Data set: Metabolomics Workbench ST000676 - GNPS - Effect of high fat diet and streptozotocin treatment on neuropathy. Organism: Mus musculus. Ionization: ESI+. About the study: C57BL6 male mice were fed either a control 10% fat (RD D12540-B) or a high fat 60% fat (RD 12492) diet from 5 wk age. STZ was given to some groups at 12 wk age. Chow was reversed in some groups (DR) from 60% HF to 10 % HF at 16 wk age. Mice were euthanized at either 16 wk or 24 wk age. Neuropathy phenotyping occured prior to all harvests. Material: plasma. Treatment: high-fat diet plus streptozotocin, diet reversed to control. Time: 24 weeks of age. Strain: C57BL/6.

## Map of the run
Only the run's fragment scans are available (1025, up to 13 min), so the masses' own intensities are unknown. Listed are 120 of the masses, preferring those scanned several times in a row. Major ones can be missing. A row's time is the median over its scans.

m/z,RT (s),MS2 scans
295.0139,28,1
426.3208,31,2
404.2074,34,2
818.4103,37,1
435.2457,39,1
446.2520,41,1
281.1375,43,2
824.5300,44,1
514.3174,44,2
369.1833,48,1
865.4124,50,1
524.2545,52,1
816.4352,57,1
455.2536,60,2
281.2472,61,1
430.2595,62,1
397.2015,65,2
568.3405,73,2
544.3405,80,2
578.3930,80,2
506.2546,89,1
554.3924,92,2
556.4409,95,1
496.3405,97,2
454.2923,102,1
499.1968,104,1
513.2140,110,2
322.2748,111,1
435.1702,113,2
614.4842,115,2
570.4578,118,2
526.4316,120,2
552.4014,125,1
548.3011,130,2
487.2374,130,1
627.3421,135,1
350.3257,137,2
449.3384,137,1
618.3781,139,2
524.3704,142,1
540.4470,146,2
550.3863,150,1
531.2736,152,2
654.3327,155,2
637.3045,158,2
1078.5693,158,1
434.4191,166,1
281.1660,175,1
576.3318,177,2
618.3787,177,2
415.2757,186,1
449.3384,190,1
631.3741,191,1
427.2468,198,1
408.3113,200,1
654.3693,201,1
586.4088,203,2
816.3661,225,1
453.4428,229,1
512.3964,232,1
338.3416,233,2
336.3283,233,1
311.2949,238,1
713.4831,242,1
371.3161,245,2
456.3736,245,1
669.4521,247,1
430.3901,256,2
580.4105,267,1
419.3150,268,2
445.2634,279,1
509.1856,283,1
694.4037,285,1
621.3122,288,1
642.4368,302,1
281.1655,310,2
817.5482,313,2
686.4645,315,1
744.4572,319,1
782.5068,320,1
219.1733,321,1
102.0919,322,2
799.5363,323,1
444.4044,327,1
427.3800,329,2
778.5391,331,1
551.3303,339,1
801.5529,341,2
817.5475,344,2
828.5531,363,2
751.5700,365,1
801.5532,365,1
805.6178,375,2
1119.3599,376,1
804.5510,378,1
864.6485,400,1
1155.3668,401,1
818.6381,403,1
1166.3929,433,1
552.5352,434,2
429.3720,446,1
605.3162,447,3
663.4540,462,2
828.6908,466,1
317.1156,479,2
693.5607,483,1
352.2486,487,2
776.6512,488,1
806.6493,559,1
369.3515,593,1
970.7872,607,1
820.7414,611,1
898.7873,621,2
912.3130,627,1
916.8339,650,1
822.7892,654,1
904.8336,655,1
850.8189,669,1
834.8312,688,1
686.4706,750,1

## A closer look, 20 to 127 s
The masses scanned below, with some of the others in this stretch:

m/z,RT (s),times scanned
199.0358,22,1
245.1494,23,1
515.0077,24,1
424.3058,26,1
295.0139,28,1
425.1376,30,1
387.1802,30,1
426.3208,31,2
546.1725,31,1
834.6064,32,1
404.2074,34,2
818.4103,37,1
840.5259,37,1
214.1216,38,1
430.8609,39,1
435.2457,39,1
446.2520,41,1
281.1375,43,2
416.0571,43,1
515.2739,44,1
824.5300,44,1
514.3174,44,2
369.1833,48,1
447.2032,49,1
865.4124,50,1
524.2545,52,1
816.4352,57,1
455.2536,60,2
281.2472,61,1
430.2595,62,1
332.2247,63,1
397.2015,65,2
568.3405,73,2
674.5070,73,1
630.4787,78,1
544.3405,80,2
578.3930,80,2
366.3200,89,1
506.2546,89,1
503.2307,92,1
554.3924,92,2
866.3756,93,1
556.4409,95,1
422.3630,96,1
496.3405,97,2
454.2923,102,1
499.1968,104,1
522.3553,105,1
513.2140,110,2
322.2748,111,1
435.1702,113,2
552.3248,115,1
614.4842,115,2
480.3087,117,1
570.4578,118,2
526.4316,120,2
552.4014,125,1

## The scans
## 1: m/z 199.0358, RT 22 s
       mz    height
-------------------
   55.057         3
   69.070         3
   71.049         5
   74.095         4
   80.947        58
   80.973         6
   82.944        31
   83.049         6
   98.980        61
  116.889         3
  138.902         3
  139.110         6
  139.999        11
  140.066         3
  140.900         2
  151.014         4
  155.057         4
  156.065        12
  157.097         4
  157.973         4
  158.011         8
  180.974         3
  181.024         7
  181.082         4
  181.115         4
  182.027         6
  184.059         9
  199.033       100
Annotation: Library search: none. No confident formula. Precursor loses H2O to 181.024.

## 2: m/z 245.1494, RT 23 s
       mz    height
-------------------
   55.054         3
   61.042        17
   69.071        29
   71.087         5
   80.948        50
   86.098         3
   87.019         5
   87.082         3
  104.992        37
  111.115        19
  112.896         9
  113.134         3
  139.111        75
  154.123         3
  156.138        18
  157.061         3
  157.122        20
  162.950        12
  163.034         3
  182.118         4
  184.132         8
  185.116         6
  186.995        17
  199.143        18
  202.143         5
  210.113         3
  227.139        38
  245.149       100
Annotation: Likely formula C11H20N2O4 ([M+H]+, ion C11H21N2O4+). (p = 0.92).
Chance of each structure for C11H20N2O4 [M+H]+:
  39% 2-(carbamoylcarbamoyl)-2-ethyl-3-methylhexanoic acid, CCCC(C)C(CC)(C(=O)O)C(=O)NC(N)=O
  61% none of these
Fragment ions:
  m/z 245.149 C11H21N2O4+ precursor
  m/z 227.139 C11H19N2O3+ (loss of H2O)
  m/z 210.113 C11H16NO3+ (loss of H2O + NH3)
  m/z 202.143 C10H20NO3+ (loss of HNCO)
  m/z 199.143 C10H19N2O2+ (loss of CH2O2)
  m/z 185.116 C10H17O3+ (loss of CH4N2O)
  m/z 184.132 C10H18NO2+ (loss of CH3NO2)
  m/z 182.118 C10H16NO2+ (loss of CH5NO2)
  m/z 157.122 C9H17O2+ (loss of C2H4N2O2)
  m/z 156.138 C9H18NO+ (loss of C2H3NO3)
  m/z 139.111 C9H15O+
  m/z 87.019 C2H3N2O2+
  m/z 69.071 C5H9+

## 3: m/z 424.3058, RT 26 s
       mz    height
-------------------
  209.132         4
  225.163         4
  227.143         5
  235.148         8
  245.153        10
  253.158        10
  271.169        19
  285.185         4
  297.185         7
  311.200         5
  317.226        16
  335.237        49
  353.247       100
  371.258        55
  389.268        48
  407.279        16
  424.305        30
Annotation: Tentatively 7-Ketodeoxycholic acid, CC(CCC(=O)O)C1CCC2C3C(=O)CC4CC(O)CCC4(C)C3CC(O)C12C (C24H38O5, [M+NH4]+). (p = 0.65). Likely class: Steroids and steroid derivatives.
Chance of each structure for C24H38O5 [M+NH4]+:
  65% 7-Ketodeoxycholic acid, CC(CCC(=O)O)C1CCC2C3C(=O)CC4CC(O)CCC4(C)C3CC(O)C12C
  35% none of these
Fragment ions:
  m/z 424.305 C24H42NO5+ precursor
  m/z 407.279 C24H39O5+ (loss of NH3)
  m/z 389.268 C24H37O4+ (loss of H2O + NH3)
  m/z 371.258 C24H35O3+ (loss of 2 H2O + NH3)
  m/z 353.247 C24H33O2+
  m/z 335.237 C24H31O+
  m/z 311.200 C21H27O2+
  m/z 227.143 C16H19O+
  m/z 209.132 C16H17+

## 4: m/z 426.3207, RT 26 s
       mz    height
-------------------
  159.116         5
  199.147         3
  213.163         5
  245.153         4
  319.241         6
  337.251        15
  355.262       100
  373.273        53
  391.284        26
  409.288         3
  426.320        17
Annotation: Level 2: cholic acid | C24H40O5 | [M+NH4]+ | CC(CCC(=O)O)C1CCC2C3C(O)CC4CC(O)CCC4(C)C3CC(O)C12C. (Steroids and steroid derivatives).
Fragment ions:
  m/z 426.320 C24H44NO5+ precursor
  m/z 391.284 C24H39O4+ (loss of H2O + NH3)
  m/z 373.273 C24H37O3+ (loss of 2 H2O + NH3)
  m/z 355.262 C24H35O2+
  m/z 337.251 C24H33O+
  m/z 213.163 C16H21+
  m/z 199.147 C15H19+
  m/z 159.116 C12H15+

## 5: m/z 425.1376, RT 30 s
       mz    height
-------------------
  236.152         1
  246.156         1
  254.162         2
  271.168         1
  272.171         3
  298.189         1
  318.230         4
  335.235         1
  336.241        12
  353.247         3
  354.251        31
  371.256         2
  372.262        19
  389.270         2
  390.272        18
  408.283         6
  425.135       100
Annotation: Best ion formula, uncertain: C22H26KO6+. This ion alone may not settle the call.

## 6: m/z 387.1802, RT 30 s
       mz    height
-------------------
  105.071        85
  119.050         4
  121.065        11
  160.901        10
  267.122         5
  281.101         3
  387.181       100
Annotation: Tentatively Cc1ccc(C2OC3COC(c4ccc(C)cc4)OC3C(C(O)CO)O2)cc1 (C22H26O6, [M+H]+). (p = 0.56).
Chance of each structure for C22H26O6 [M+H]+:
  56% Cc1ccc(C2OC3COC(c4ccc(C)cc4)OC3C(C(O)CO)O2)cc1
  4% Cc1ccccc1C1(C)OC2COC(c3ccccc3)OC2C(C(O)CO)O1
  4% Cc1ccc(C2OCC(C3OC(c4ccc(C)cc4)OC3C(O)CO)O2)cc1
  3% Cc1cccc(C2OC3COC(c4cccc(C)c4)OC3C(C(O)CO)O2)c1
  33% none of these
Fragment ions:
  m/z 387.181 C22H27O6+ precursor
  m/z 267.122 C14H19O5+
  m/z 121.065 C8H9O+
  m/z 119.050 C8H7O+
  m/z 105.071 C8H9+

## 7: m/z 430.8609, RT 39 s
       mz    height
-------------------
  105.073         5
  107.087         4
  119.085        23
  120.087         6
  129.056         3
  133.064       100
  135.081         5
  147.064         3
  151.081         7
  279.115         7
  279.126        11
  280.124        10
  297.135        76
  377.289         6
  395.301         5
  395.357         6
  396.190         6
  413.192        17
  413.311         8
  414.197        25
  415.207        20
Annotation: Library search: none. No confident formula. Fragments with one fitting formula: 135.081 C9H11O+, 119.085 C9H11+.

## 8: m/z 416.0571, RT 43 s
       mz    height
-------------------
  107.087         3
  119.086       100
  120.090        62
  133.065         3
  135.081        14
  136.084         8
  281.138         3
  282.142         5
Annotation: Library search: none. No confident formula. Fragments with one fitting formula: 135.081 C9H11O+, 119.086 C9H11+.

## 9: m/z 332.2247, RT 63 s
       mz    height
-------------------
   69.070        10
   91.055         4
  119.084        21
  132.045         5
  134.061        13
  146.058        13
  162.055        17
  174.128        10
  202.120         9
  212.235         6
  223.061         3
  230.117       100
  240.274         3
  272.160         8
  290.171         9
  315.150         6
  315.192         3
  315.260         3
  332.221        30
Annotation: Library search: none. No confident formula. Fragments with one fitting formula: 69.070 C5H9+.

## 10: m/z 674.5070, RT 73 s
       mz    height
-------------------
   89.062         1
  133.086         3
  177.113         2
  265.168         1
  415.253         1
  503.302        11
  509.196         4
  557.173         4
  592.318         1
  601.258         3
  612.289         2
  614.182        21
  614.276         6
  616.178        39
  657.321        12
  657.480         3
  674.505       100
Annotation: Best ion formula, uncertain: C33H72NO12+.

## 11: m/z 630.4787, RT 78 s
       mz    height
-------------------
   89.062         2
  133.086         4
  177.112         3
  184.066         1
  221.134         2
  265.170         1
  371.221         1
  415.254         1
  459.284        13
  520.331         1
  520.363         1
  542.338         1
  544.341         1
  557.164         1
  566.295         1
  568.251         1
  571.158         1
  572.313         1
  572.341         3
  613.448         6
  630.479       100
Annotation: Best ion formula, uncertain: C31H68NO11+. This scan alone may not settle the call.

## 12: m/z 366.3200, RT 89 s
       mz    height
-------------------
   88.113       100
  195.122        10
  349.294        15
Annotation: Best ion formula, uncertain: C19H44NO5+. (p = 0.55).
Fragment ions:
  m/z 349.294 C19H41O5+ (loss of NH3)
  m/z 195.122 C8H19O5+

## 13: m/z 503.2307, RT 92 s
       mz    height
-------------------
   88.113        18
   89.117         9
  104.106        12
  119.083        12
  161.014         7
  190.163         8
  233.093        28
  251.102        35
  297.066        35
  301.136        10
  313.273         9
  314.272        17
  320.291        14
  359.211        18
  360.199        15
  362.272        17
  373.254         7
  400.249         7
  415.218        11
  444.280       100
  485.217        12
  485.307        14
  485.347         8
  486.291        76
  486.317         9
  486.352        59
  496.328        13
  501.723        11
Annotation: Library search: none. No confident formula. Precursor loses H2O to 485.217. Fragments with one fitting formula: 104.106 C5H14NO+, 88.113 C5H14N+.

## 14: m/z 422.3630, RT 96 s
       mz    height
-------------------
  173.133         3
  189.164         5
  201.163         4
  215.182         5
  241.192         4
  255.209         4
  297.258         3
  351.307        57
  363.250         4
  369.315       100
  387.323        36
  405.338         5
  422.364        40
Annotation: Best ion formula, uncertain: C26H48NO3+. (p = 0.67). Likely class: Steroids and steroid derivatives.
Fragment ions:
  m/z 422.364 C26H48NO3+ precursor
  m/z 405.338 C26H45O3+ (loss of NH3)
  m/z 387.323 C26H43O2+ (loss of H2O + NH3)
  m/z 369.315 C26H41O+ (loss of 2 H2O + NH3)
  m/z 201.163 C15H21+
  m/z 189.164 C14H21+

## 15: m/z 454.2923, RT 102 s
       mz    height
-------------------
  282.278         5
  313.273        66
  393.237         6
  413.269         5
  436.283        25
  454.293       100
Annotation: [M+H]+ of LPE 16:0, C21H44NO7P (rule-based lipid annotation).
Fragment ions:
  m/z 454.293 C21H45NO7P+ precursor
  m/z 436.283 C21H43NO6P+ (loss of H2O)
  m/z 393.237 C19H38O6P+ (loss of C2H7NO)
  m/z 313.273 C19H37O3+
  m/z 282.278 C18H36NO+

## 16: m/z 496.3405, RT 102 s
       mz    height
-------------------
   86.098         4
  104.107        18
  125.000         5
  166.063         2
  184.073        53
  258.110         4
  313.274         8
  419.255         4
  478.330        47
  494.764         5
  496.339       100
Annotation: [M+H]+ of LPC 16:0, C24H50NO7P (rule-based lipid annotation). Branching and the place of the chain on the backbone are not determined.
Fragment ions:
  m/z 496.339 C24H51NO7P+ precursor
  m/z 478.330 C24H49NO6P+ (loss of H2O)
  m/z 419.255 C21H40O6P+
  m/z 313.274 C19H37O3+
  m/z 258.110 C8H21NO6P+
  m/z 184.073 C5H15NO4P+
  m/z 166.063 C5H13NO3P+
  m/z 125.000 C2H6O4P+
  m/z 104.107 C5H14NO+

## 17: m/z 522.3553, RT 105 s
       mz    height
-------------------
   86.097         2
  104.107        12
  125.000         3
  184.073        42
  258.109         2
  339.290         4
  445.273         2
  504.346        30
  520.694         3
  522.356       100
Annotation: LPC 18:1, C26H52NO7P, [M+H]+; lysophosphatidylcholine by its class-specific fragments.
Fragment ions:
  m/z 522.356 C26H53NO7P+ precursor
  m/z 504.346 C26H51NO6P+ (loss of H2O)
  m/z 339.290 C21H39O3+
  m/z 258.109 C8H21NO6P+
  m/z 184.073 C5H15NO4P+
  m/z 125.000 C2H6O4P+
  m/z 104.107 C5H14NO+
  m/z 86.097 C5H12N+

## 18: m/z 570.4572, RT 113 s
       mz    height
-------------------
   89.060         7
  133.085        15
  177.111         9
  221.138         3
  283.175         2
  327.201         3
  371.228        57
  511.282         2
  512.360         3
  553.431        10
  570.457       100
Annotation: Likely formula C29H60O9 ([M+NH4]+, ion C29H64NO9+). (p = 0.96). Likely class: Organooxygen compounds.
Chance of each structure for C29H60O9 [M+NH4]+:
  23% CCCCCCCCCCCC(C)OCCOCCOCCOCCOCCOCCOCCOCCO
  6% CCCCCCCCCCCCCOCCOCCOCCOCCOCCOCCOCCOCCO
  3% CCCCCCC(CCCCCC)OCCOCCOCCOCCOCCOCCOCCOCCO (in silico)
  68% none of these
Fragment ions:
  m/z 570.457 C29H64NO9+ precursor
  m/z 553.431 C29H61O9+ (loss of NH3)
  m/z 371.228 C16H35O9+
  m/z 327.201 C14H31O8+
  m/z 221.138 C10H21O5+
  m/z 177.111 C8H17O4+
  m/z 133.085 C6H13O3+
  m/z 89.060 C4H9O2+

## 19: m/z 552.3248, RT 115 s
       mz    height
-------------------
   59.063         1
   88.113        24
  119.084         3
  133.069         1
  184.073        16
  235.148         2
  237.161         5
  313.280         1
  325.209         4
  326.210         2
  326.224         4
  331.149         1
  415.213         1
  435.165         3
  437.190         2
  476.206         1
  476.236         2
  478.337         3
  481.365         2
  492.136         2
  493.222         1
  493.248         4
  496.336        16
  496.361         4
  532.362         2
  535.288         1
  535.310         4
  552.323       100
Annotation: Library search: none. Formula candidates: C33H47NO4P+ 0.15. Precursor loses C3H9N to 493.248. Fragments with one fitting formula: 88.113 C5H14N+.

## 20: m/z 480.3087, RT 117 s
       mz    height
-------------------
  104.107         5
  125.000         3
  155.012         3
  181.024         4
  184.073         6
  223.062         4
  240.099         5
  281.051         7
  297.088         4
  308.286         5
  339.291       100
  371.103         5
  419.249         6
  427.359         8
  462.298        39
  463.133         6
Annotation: Ion formula C23H47NO7P+; adduct and structure open. This scan alone may not settle the call.

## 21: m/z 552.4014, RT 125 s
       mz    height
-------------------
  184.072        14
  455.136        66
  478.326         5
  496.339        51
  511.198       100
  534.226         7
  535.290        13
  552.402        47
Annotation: Best ion formula, uncertain: C28H59NO7P+. Some main peaks are unassigned, so the spectrum may be mixed.

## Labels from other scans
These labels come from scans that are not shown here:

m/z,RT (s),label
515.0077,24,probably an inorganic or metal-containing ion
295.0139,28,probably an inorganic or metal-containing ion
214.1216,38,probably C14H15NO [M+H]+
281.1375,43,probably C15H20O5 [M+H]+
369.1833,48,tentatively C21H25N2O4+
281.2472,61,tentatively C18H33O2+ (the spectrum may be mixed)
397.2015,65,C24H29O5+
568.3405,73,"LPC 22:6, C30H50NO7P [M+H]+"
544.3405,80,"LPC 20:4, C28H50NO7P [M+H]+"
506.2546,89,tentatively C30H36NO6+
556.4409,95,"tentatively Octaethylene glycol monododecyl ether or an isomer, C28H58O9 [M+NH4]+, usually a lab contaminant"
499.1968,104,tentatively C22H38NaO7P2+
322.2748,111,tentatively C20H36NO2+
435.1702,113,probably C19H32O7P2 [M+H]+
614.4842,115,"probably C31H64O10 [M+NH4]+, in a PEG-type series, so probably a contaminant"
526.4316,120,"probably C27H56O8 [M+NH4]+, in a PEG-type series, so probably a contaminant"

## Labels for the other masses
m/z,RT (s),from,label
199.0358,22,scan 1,not assigned
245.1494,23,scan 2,probably C11H20N2O4 [M+H]+
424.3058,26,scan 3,"tentatively 7-Ketodeoxycholic acid, C24H38O5 [M+NH4]+"
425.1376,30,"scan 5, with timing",probably [M+K]+ of the molecule that gives 387.1802 (C22H26O6)
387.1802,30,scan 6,"tentatively Cc1ccc(C2OC3COC(c4ccc(C)cc4)OC3C(C(O)CO)O2)cc1, C22H26O6 [M+H]+"
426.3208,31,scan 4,"putatively cholic acid, C24H40O5 [M+NH4]+"
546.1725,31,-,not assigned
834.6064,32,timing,probably [2M+NH4]+ of the molecule that gives 426.3208 (putatively cholic acid)
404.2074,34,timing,probably [M+NH4]+ of the molecule that gives 387.1802 (C22H26O6)
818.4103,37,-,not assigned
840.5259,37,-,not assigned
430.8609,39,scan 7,not assigned
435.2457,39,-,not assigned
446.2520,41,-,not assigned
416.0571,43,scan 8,not assigned
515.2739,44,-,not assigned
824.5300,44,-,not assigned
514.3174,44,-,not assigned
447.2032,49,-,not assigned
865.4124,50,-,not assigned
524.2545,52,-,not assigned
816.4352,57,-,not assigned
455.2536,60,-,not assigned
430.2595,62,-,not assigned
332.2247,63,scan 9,not assigned
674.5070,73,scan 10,tentatively C33H72NO12+
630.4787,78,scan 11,tentatively C31H68NO11+
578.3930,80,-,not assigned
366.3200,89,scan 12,tentatively C19H44NO5+
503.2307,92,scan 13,not assigned
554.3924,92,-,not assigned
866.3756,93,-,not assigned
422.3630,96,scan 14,tentatively C26H48NO3+
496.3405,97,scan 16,"LPC 16:0, C24H50NO7P [M+H]+"
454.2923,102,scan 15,"LPE 16:0, C21H44NO7P [M+H]+"
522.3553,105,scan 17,"LPC 18:1, C26H52NO7P [M+H]+"
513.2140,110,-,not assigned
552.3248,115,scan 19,not assigned
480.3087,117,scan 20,probably C23H47NO7P+
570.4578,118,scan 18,"probably C29H60O9 [M+NH4]+, in a PEG-type series, so probably a contaminant"
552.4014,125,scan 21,tentatively C28H59NO7P+ (the spectrum may be mixed)

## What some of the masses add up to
- At 30 s, 3 masses probably come from one molecule, tentatively Cc1ccc(C2OC3COC(c4ccc(C)cc4)OC3C(C(O)CO)O2)cc1 (C22H26O6): 387.1802 [M+H]+, 404.2074 [M+NH4]+ and 425.1376 [M+K]+.
- At 31 s, 2 masses probably come from one molecule, putatively cholic acid (C24H40O5): 426.3208 [M+NH4]+ and 834.6064 [2M+NH4]+.